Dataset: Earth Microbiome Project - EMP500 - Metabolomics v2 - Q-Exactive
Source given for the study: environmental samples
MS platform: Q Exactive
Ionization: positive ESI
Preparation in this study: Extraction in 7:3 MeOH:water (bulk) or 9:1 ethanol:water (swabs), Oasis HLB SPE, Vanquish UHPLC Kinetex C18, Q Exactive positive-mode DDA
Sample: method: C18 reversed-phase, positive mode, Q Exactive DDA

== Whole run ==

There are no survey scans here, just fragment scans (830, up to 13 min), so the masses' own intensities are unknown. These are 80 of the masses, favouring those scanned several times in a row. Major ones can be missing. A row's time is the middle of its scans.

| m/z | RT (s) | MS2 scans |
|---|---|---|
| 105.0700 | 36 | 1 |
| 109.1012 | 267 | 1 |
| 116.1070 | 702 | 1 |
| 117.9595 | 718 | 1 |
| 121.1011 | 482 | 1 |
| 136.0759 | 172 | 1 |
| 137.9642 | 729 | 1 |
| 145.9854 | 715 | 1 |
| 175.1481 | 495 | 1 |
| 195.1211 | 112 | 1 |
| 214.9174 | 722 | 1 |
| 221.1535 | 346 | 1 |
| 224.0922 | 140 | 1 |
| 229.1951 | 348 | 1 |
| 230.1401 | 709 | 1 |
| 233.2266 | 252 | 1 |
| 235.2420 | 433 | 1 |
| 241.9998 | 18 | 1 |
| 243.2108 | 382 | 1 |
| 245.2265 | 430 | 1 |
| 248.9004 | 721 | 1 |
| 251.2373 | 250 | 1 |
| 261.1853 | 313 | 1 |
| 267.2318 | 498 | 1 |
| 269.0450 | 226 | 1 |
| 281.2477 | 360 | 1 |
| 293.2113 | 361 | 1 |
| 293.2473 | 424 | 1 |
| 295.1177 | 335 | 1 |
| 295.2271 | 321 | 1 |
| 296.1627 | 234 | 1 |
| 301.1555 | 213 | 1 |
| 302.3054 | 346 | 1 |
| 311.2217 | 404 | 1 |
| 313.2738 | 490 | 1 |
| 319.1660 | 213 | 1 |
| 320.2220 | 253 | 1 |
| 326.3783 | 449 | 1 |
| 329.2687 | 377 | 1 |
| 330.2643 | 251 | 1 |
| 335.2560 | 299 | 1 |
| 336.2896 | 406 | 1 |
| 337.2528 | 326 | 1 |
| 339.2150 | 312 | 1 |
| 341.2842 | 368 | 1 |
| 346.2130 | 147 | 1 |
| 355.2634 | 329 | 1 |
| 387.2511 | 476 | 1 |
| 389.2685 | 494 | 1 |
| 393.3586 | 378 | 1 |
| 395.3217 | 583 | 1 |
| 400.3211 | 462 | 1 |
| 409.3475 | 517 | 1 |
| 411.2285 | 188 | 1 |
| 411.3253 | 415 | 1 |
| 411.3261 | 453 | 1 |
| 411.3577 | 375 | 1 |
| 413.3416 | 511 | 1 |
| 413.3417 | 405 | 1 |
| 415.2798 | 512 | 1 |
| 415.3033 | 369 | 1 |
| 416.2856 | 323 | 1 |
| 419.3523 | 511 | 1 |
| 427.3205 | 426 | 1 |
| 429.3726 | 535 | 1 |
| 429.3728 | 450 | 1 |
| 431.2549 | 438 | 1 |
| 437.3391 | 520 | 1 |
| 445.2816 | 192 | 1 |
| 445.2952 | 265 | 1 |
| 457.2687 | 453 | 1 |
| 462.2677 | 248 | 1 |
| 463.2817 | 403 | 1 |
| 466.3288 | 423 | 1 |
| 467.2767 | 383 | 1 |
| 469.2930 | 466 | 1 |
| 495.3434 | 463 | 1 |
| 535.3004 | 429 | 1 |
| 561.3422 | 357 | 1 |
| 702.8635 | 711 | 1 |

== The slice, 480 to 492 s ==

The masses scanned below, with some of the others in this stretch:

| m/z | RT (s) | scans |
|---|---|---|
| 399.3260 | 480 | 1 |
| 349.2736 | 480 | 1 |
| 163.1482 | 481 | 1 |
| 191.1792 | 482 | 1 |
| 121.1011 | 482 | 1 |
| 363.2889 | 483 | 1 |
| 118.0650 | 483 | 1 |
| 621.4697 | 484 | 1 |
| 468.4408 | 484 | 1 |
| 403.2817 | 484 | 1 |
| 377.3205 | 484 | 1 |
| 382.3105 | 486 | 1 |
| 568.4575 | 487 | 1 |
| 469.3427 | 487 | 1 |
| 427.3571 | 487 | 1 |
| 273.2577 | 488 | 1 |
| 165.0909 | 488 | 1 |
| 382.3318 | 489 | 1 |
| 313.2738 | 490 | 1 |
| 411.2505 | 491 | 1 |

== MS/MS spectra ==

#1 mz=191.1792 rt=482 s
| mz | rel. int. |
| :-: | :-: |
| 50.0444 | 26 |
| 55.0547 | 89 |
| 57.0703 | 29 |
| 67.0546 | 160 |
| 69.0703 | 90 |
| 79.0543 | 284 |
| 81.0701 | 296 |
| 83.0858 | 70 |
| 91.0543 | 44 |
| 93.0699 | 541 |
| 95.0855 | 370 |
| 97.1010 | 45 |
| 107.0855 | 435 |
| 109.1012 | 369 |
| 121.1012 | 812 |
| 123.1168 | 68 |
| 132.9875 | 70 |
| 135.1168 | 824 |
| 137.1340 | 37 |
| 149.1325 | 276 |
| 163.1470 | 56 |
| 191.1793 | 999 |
Ion formula C14H23+; adduct and structure open.
Peak formulas, by exact mass: 55.0547 C4H7+ | 67.0546 C5H7+ | 69.0703 C5H9+ | 79.0543 C6H7+ | 81.0701 C6H9+ | 83.0858 C6H11+ | 91.0543 C7H7+ | 93.0699 C7H9+ loss of C7H14 | 95.0855 C7H11+ loss of C7H12 | 97.1010 C7H13+ loss of C7H10 | 107.0855 C8H11+ loss of C6H12 | 109.1012 C8H13+ loss of C6H10 | 123.1168 C9H15+ loss of C5H8 | 135.1168 C10H15+ loss of C4H8 | 149.1325 C11H17+ loss of C3H6 | 191.1793 C14H23+ (precursor)

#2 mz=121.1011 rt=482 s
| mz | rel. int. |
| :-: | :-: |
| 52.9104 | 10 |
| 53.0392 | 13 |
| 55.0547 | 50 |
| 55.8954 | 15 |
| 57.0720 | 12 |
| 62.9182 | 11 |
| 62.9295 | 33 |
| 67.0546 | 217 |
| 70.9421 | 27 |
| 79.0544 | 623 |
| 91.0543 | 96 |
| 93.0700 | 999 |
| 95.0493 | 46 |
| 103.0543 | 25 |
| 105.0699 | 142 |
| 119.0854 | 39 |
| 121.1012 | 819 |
Ion formula C9H13+; adduct and structure open.
Peak formulas, by exact mass: 55.0547 C4H7+ loss of C5H6 | 67.0546 C5H7+ loss of C4H6 | 79.0544 C6H7+ loss of C3H6 | 91.0543 C7H7+ loss of C2H6 | 93.0700 C7H9+ loss of C2H4 | 105.0699 C8H9+ loss of CH4

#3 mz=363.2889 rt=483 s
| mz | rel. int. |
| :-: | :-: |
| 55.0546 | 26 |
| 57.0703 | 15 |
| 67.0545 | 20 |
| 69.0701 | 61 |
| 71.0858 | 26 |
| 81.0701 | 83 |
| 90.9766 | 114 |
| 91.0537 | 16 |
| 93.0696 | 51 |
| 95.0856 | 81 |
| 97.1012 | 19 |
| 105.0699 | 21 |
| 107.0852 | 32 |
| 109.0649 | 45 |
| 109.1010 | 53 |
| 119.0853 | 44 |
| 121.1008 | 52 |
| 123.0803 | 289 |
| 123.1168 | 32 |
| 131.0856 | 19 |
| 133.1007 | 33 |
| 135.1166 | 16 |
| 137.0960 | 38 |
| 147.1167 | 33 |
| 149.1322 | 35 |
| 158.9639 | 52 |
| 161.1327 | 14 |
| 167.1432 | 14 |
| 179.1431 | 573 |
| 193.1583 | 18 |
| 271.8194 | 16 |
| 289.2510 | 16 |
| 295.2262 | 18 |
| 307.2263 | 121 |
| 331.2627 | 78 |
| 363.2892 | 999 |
[M+H]+ of C23H38O3; a weak lead is methyl 11-(3,4-dimethyl-5-pentylfuran-2-yl)undec-10-enoate, CCCCCc1oc(C=CCCCCCCCCC(=O)OC)c(C)c1C or something close to it. Class: Fatty Acyls.
Peak formulas, by exact mass: 55.0546 C4H7+ | 69.0701 C5H9+ | 71.0858 C5H11+ | 81.0701 C6H9+ | 93.0696 C7H9+ | 95.0856 C7H11+ | 107.0852 C8H11+ | 109.0649 C7H9O+ | 109.1010 C8H13+ | 119.0853 C9H11+ | 123.0803 C8H11O+ | 123.1168 C9H15+ | 133.1007 C10H13+ | 137.0960 C9H13O+ | 147.1167 C11H15+ | 149.1322 C11H17+ | 179.1431 C12H19O+ | 307.2263 C19H31O3+ loss of C4H8 | 331.2627 C22H35O2+ loss of CH4O | 363.2892 C23H39O3+ (precursor)

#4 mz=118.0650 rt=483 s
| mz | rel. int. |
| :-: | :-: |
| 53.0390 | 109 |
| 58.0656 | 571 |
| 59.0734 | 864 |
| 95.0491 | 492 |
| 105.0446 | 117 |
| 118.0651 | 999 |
Ion formula C8H8N+; adduct and structure open.

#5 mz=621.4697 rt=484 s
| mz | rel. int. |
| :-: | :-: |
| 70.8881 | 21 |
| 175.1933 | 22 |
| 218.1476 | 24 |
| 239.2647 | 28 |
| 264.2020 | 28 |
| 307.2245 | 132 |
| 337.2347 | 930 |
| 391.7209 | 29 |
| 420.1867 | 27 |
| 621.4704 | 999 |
Tentative composition C35H66NaO7+.
Peak formulas, by exact mass: 307.2245 C17H32NaO3+ | 337.2347 C18H34NaO4+ | 621.4704 C35H66NaO7+ (precursor)

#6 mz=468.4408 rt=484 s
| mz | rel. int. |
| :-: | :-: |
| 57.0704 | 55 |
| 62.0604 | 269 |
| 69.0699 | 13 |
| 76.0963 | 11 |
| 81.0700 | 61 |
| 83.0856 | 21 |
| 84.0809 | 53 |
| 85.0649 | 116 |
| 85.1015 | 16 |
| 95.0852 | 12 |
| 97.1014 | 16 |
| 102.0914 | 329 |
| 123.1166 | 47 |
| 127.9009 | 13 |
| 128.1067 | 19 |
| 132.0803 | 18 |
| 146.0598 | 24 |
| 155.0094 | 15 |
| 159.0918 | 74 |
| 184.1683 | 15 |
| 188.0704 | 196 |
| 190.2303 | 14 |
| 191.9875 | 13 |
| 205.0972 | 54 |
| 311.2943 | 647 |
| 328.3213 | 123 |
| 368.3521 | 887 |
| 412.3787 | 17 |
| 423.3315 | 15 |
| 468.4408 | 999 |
Likely CCCCCCCCCCCCCCCCCC(=O)OCCN1C(C)(C)CC(O)CC1(C)C or a close isomer (C29H57NO3, [M+H]+).
Peak formulas, by exact mass: 57.0704 C4H9+ | 62.0604 C2H8NO+ | 81.0700 C6H9+ | 84.0809 C5H10N+ | 85.0649 C5H9O+ | 102.0914 C5H12NO+ | 123.1166 C9H15+ | 311.2943 C20H39O2+ | 328.3213 C20H42NO2+ | 368.3521 C23H46NO2+ | 468.4408 C29H58NO3+ (precursor)

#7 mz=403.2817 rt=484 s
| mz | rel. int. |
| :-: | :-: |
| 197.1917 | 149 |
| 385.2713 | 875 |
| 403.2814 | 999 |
Ion formula C23H40NaO4+; adduct and structure open. This ion alone may not settle the call.
Peak formulas, by exact mass: 385.2713 C23H38NaO3+ loss of H2O | 403.2814 C23H40NaO4+ (precursor)

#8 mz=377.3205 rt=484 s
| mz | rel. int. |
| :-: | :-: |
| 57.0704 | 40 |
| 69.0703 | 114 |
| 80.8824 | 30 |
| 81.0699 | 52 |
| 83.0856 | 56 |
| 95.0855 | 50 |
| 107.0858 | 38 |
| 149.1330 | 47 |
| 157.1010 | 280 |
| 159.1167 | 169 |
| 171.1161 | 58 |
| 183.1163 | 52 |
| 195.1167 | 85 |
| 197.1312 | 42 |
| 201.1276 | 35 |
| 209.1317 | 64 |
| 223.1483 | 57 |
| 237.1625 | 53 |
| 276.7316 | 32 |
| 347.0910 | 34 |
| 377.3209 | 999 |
Likely formula C28H44O2 ([M+H-2H2O]+, ion C28H41+). A better scan would help confirm this.
Peak formulas, by exact mass: 57.0704 C4H9+ | 69.0703 C5H9+ | 81.0699 C6H9+ | 83.0856 C6H11+ | 95.0855 C7H11+ | 107.0858 C8H11+ | 149.1330 C11H17+ | 157.1010 C12H13+ | 159.1167 C12H15+ | 171.1161 C13H15+ | 183.1163 C14H15+ | 195.1167 C15H15+ | 209.1317 C16H17+ | 223.1483 C17H19+ | 377.3209 C28H41+ (precursor)
Structure candidates for C28H44O2 [M+H-2H2O]+, most likely first: 19% 5,6-Epoxyergosterol, CC(C)C(C)C=CC(C)C1CCC2C3=CC4OC45CC(O)CCC5(C)C3CCC21C | 4% CC(C)C(C)C=CC(C)C1CCC2C3=CCC4(O)CC(O)CCC4(C)C3=CCC21C (in silico) | 4% CC(C)C(C)C=CC(C)C1CCC2C3=CC(O)C4=CC(O)CCC4(C)C3CCC21C (in silico) | 73% other

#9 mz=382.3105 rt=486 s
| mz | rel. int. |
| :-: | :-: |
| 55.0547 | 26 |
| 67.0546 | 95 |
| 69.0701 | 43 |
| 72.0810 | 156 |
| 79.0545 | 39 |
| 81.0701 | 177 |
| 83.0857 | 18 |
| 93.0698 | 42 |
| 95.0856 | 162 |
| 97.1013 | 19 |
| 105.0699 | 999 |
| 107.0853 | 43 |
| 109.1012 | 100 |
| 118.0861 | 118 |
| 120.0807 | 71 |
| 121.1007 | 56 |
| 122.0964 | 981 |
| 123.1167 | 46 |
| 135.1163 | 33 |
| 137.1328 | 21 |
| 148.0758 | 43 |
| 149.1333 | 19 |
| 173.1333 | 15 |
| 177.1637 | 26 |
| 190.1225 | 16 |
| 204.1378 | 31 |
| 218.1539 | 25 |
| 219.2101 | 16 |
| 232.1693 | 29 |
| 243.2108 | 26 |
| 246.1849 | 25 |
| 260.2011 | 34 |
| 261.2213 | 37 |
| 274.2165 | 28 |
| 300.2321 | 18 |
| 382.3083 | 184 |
Likely formula C26H39NO ([M+H]+, ion C26H40NO+).
Peak formulas, by exact mass: 67.0546 C5H7+ | 69.0701 C5H9+ | 72.0810 C4H10N+ | 81.0701 C6H9+ | 93.0698 C7H9+ | 95.0856 C7H11+ | 105.0699 C8H9+ | 107.0853 C8H11+ | 109.1012 C8H13+ | 120.0807 C8H10N+ | 122.0964 C8H12N+ | 123.1167 C9H15+ | 148.0758 C9H10NO+ | 382.3083 C26H40NO+ (precursor)

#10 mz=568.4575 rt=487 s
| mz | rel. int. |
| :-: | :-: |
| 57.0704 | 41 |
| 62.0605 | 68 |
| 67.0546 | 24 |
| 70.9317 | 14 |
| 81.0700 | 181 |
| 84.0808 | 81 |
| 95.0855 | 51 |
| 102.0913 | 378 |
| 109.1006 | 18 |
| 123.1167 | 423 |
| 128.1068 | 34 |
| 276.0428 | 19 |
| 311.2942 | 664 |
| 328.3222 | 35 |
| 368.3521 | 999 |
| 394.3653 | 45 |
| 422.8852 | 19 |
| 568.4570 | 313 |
Ion formula C33H62NO6+; adduct and structure open.
Peak formulas, by exact mass: 57.0704 C4H9+ | 62.0605 C2H8NO+ | 81.0700 C6H9+ | 84.0808 C5H10N+ | 95.0855 C7H11+ | 102.0913 C5H12NO+ | 123.1167 C9H15+ | 311.2942 C20H39O2+ | 368.3521 C23H46NO2+ | 568.4570 C33H62NO6+ (precursor)

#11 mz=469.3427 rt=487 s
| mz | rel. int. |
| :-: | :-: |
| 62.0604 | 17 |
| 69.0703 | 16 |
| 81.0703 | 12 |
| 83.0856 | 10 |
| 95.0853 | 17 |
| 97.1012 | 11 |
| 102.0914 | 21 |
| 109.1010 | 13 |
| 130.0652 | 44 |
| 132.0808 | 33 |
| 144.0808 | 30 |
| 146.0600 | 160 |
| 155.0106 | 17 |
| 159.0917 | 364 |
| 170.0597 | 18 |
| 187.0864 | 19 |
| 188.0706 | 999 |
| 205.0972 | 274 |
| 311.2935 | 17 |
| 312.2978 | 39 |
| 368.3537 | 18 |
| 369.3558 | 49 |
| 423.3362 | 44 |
Likely formula C29H44N2O3 ([M+H]+, ion C29H45N2O3+).
Peak formulas, by exact mass: 130.0652 C9H8N+ | 146.0600 C9H8NO+ | 159.0917 C10H11N2+ | 188.0706 C11H10NO2+ | 205.0972 C11H13N2O2+ | 423.3362 C28H43N2O+ loss of CH2O2

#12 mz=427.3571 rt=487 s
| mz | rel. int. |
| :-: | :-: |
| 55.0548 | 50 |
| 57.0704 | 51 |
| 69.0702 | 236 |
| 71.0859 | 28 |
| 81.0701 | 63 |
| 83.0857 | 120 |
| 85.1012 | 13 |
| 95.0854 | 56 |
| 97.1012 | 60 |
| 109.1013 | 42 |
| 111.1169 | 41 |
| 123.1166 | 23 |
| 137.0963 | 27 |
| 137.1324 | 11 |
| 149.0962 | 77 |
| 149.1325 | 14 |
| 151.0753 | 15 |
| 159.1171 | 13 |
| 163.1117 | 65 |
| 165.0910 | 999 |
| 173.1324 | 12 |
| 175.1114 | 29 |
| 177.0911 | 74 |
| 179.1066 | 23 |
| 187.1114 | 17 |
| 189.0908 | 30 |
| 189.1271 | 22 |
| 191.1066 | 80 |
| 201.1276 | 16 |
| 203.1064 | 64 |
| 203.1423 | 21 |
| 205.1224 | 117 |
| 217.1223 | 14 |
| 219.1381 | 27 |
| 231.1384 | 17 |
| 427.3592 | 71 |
Ion formula C29H47O2+; adduct and structure open. Class: Prenol lipids.
Peak formulas, by exact mass: 55.0548 C4H7+ | 57.0704 C4H9+ | 69.0702 C5H9+ | 81.0701 C6H9+ | 83.0857 C6H11+ | 95.0854 C7H11+ | 97.1012 C7H13+ | 109.1013 C8H13+ | 111.1169 C8H15+ | 149.0962 C10H13O+ | 163.1117 C11H15O+ | 165.0910 C10H13O2+ | 177.0911 C11H13O2+ | 191.1066 C12H15O2+ | 203.1064 C13H15O2+ | 205.1224 C13H17O2+ | 427.3592 C29H47O2+ (precursor)

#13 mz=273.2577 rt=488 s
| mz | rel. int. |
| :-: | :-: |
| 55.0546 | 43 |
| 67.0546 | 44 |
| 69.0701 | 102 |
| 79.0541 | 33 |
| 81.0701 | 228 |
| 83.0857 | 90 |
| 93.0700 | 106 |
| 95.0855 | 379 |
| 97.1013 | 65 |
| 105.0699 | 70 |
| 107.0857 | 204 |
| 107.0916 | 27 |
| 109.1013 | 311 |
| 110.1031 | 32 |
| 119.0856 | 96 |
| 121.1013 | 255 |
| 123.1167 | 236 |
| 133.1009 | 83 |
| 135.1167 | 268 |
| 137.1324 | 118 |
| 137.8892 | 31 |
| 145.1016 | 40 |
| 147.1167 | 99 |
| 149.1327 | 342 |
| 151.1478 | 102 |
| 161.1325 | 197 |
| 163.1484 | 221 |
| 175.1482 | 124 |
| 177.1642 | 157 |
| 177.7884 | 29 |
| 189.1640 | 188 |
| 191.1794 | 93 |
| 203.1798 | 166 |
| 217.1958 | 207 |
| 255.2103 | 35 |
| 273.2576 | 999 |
Ion formula C20H33+; adduct and structure open.
Peak formulas, by exact mass: 55.0546 C4H7+ | 67.0546 C5H7+ | 69.0701 C5H9+ | 79.0541 C6H7+ | 81.0701 C6H9+ | 83.0857 C6H11+ | 93.0700 C7H9+ | 95.0855 C7H11+ | 97.1013 C7H13+ | 105.0699 C8H9+ | 107.0857 C8H11+ | 109.1013 C8H13+ | 119.0856 C9H11+ | 123.1167 C9H15+ | 133.1009 C10H13+ | 135.1167 C10H15+ | 137.1324 C10H17+ | 145.1016 C11H13+ | 147.1167 C11H15+ | 149.1327 C11H17+ | 151.1478 C11H19+ | 161.1325 C12H17+ | 163.1484 C12H19+ | 175.1482 C13H19+ loss of C7H14 | 177.1642 C13H21+ loss of C7H12 | 189.1640 C14H21+ loss of C6H12 | 191.1794 C14H23+ loss of C6H10 | 203.1798 C15H23+ loss of C5H10 | 217.1958 C16H25+ loss of C4H8 | 273.2576 C20H33+ (precursor)

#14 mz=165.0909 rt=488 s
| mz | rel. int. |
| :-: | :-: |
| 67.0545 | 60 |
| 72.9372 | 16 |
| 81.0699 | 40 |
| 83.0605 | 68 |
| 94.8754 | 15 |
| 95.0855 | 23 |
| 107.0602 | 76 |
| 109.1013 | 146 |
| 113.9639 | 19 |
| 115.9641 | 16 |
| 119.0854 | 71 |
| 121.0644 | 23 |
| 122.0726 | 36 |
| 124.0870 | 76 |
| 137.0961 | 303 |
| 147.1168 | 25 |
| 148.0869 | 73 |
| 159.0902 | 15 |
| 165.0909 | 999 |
Likely formula C10H12O2 ([M+H]+, ion C10H13O2+).
Peak formulas, by exact mass: 67.0545 C5H7+ loss of C5H6O2 | 81.0699 C6H9+ loss of C4H4O2 | 95.0855 C7H11+ loss of C3H2O2 | 109.1013 C8H13+ loss of C2O2 | 119.0854 C9H11+ loss of CH2O2 | 121.0644 C8H9O+ loss of C2H4O | 122.0726 C8H10O+• | 137.0961 C9H13O+ loss of CO | 165.0909 C10H13O2+ (precursor)

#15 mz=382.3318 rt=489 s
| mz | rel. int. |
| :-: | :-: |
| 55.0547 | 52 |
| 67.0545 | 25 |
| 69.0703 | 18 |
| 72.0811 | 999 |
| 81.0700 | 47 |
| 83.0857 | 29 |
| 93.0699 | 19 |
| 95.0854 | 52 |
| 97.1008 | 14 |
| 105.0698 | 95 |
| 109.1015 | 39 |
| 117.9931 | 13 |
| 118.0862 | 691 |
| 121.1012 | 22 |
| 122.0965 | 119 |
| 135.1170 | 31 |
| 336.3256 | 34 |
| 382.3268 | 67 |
Probably FA 18:1 amide of valine, C23H43NO3, as [M+H]+.
Peak formulas, by exact mass: 55.0547 C4H7+ | 72.0811 C4H10N+ | 81.0700 C6H9+ | 95.0854 C7H11+ | 105.0698 C8H9+ | 118.0862 C5H12NO2+ | 122.0965 C8H12N+

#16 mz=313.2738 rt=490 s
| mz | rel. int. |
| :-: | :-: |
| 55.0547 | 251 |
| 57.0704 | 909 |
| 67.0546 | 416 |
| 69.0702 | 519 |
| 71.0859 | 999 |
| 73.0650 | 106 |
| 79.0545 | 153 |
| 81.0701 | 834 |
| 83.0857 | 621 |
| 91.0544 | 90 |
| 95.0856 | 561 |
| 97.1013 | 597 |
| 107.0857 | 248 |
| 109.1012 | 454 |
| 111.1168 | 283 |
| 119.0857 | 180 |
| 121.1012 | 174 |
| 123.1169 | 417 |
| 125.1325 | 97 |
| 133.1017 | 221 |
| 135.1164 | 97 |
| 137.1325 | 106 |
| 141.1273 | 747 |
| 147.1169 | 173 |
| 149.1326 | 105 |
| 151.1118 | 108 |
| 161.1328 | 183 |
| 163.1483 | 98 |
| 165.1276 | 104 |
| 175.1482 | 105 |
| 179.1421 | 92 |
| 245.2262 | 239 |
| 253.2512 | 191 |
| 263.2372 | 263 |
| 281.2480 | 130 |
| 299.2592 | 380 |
Ion formula C19H37O3+; adduct and structure open.
Peak formulas, by exact mass: 55.0547 C4H7+ | 57.0704 C4H9+ | 67.0546 C5H7+ | 69.0702 C5H9+ | 71.0859 C5H11+ | 73.0650 C4H9O+ | 79.0545 C6H7+ | 81.0701 C6H9+ | 83.0857 C6H11+ | 91.0544 C7H7+ | 95.0856 C7H11+ | 97.1013 C7H13+ | 107.0857 C8H11+ | 109.1012 C8H13+ | 111.1168 C8H15+ | 119.0857 C9H11+ | 123.1169 C9H15+ | 125.1325 C9H17+ | 133.1017 C10H13+ | 135.1164 C10H15+ | 137.1325 C10H17+ | 141.1273 C9H17O+ | 147.1169 C11H15+ | 149.1326 C11H17+ | 151.1118 C10H15O+ | 161.1328 C12H17+ | 163.1483 C12H19+ | 165.1276 C11H17O+ | 245.2262 C18H29+ | 263.2372 C18H31O+ | 281.2480 C18H33O2+ loss of CH4O | 299.2592 C18H35O3+ loss of CH2

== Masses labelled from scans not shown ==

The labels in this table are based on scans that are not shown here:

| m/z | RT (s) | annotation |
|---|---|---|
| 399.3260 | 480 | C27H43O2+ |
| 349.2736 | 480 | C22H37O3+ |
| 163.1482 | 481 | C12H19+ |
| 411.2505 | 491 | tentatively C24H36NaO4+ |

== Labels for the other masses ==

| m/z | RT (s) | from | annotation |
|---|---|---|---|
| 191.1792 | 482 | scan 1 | C14H23+ |
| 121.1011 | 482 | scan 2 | C9H13+ |
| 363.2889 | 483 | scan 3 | tentatively methyl 11-(3,4-dimethyl-5-pentylfuran-2-yl)undec-10-enoate or an isomer, C23H38O3 [M+H]+ |
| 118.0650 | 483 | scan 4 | probably C8H8N+ |
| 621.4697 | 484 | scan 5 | tentatively C35H66NaO7+ |
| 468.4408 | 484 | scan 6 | likely CCCCCCCCCCCCCCCCCC(=O)OCCN1C(C)(C)CC(O)CC1(C)C or an isomer, C29H57NO3 [M+H]+, usually a lab contaminant |
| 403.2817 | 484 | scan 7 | probably C23H40NaO4+ |
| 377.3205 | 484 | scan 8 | probably C28H44O2 [M+H-2H2O]+ |
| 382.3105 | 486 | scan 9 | probably C26H39NO [M+H]+ |
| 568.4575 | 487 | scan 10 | C33H62NO6+ |
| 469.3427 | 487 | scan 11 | probably C29H44N2O3 [M+H]+ |
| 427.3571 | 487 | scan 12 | C29H47O2+ |
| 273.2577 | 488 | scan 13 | C20H33+ |
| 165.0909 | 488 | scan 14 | probably C10H12O2 [M+H]+ |
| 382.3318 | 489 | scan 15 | likely FA 18:1 amide of valine, C23H43NO3 [M+H]+ |
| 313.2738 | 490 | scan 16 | C19H37O3+ |